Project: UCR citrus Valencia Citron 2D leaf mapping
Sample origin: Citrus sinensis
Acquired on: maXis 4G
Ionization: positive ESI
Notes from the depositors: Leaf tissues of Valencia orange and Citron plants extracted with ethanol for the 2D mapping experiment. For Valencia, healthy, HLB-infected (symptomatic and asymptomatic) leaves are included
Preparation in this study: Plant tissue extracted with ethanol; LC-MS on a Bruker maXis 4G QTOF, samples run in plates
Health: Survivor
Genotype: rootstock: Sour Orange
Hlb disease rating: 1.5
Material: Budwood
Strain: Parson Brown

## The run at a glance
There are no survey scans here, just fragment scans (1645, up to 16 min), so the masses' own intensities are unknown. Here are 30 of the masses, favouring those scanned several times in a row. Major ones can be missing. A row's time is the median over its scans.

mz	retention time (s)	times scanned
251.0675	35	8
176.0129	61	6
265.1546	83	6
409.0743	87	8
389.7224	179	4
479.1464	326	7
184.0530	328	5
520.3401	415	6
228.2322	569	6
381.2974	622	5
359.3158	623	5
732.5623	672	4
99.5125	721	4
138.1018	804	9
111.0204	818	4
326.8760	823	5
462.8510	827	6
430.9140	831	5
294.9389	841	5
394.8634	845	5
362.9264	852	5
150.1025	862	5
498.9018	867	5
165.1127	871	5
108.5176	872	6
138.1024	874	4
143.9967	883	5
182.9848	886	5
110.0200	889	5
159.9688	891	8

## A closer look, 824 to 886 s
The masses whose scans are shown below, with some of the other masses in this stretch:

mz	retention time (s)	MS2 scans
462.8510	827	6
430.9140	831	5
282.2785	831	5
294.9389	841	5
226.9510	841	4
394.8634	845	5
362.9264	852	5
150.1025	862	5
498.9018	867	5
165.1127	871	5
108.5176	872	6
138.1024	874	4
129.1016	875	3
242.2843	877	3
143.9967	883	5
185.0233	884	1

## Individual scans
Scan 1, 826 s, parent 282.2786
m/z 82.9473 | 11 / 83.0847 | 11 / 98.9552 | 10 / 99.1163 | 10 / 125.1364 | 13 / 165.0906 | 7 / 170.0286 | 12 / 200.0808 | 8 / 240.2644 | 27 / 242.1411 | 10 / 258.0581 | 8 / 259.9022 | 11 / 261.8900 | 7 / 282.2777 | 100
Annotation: Best ion formula, uncertain: C18H36NO+.

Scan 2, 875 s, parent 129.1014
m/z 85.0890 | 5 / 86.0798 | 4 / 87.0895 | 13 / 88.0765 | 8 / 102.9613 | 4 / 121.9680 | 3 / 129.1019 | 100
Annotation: The ion is C6H13N2O+.

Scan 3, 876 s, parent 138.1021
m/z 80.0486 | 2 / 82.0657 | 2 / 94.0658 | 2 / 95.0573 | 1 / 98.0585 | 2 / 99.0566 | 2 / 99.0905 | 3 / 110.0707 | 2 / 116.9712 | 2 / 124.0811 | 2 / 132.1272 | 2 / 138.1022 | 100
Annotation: C7H12N3+; most likely C7H11N3 as [M+H]+. No structure assigned.

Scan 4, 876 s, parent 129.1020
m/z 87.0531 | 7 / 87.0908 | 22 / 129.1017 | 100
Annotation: C6H13N2O+; most likely C6H12N2O as [M+H]+. No structure assigned. Estimated probability 0.90.
Fragment ions: 129.1017 C6H13N2O+ precursor; 87.0908 C4H11N2+
Ranked candidates for C6H12N2O [M+H]+: 1-propylpyrazolidin-3-one, CCCN1CCC(=O)N1 (0.15); 1-Acetylpiperazine, CC(=O)N1CCNCC1 (0.07); 5-propylpyrazolidin-3-one, CCCC1CC(=O)NN1 (0.05); other (0.73)

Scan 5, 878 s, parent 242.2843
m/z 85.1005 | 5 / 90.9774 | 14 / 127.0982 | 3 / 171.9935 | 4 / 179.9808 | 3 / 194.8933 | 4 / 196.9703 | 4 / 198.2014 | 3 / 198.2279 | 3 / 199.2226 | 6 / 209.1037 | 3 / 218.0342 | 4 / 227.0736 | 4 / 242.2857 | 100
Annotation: Best ion formula, uncertain: C16H36N+.

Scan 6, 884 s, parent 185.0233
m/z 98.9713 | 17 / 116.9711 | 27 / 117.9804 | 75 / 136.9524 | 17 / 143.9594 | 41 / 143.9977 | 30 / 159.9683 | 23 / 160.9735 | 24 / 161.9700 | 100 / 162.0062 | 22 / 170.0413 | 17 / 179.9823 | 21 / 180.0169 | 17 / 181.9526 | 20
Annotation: Reads as inorganic or metal-containing ion. Estimated probability 0.80.

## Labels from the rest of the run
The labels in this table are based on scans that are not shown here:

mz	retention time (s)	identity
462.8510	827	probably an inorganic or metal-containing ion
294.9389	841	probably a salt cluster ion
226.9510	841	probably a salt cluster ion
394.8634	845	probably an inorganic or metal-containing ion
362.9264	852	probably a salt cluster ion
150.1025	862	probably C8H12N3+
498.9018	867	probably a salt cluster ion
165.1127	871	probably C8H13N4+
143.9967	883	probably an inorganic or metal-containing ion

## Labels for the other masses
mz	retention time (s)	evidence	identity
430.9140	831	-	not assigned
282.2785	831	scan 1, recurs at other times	tentatively C18H36NO+ (perhaps background, or a peak's tail)
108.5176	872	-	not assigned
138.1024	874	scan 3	probably C7H11N3 [M+H]+
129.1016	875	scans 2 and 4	probably C6H12N2O [M+H]+
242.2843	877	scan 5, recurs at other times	tentatively C16H36N+ (perhaps background, or a peak's tail)
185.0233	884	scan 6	probably an inorganic or metal-containing ion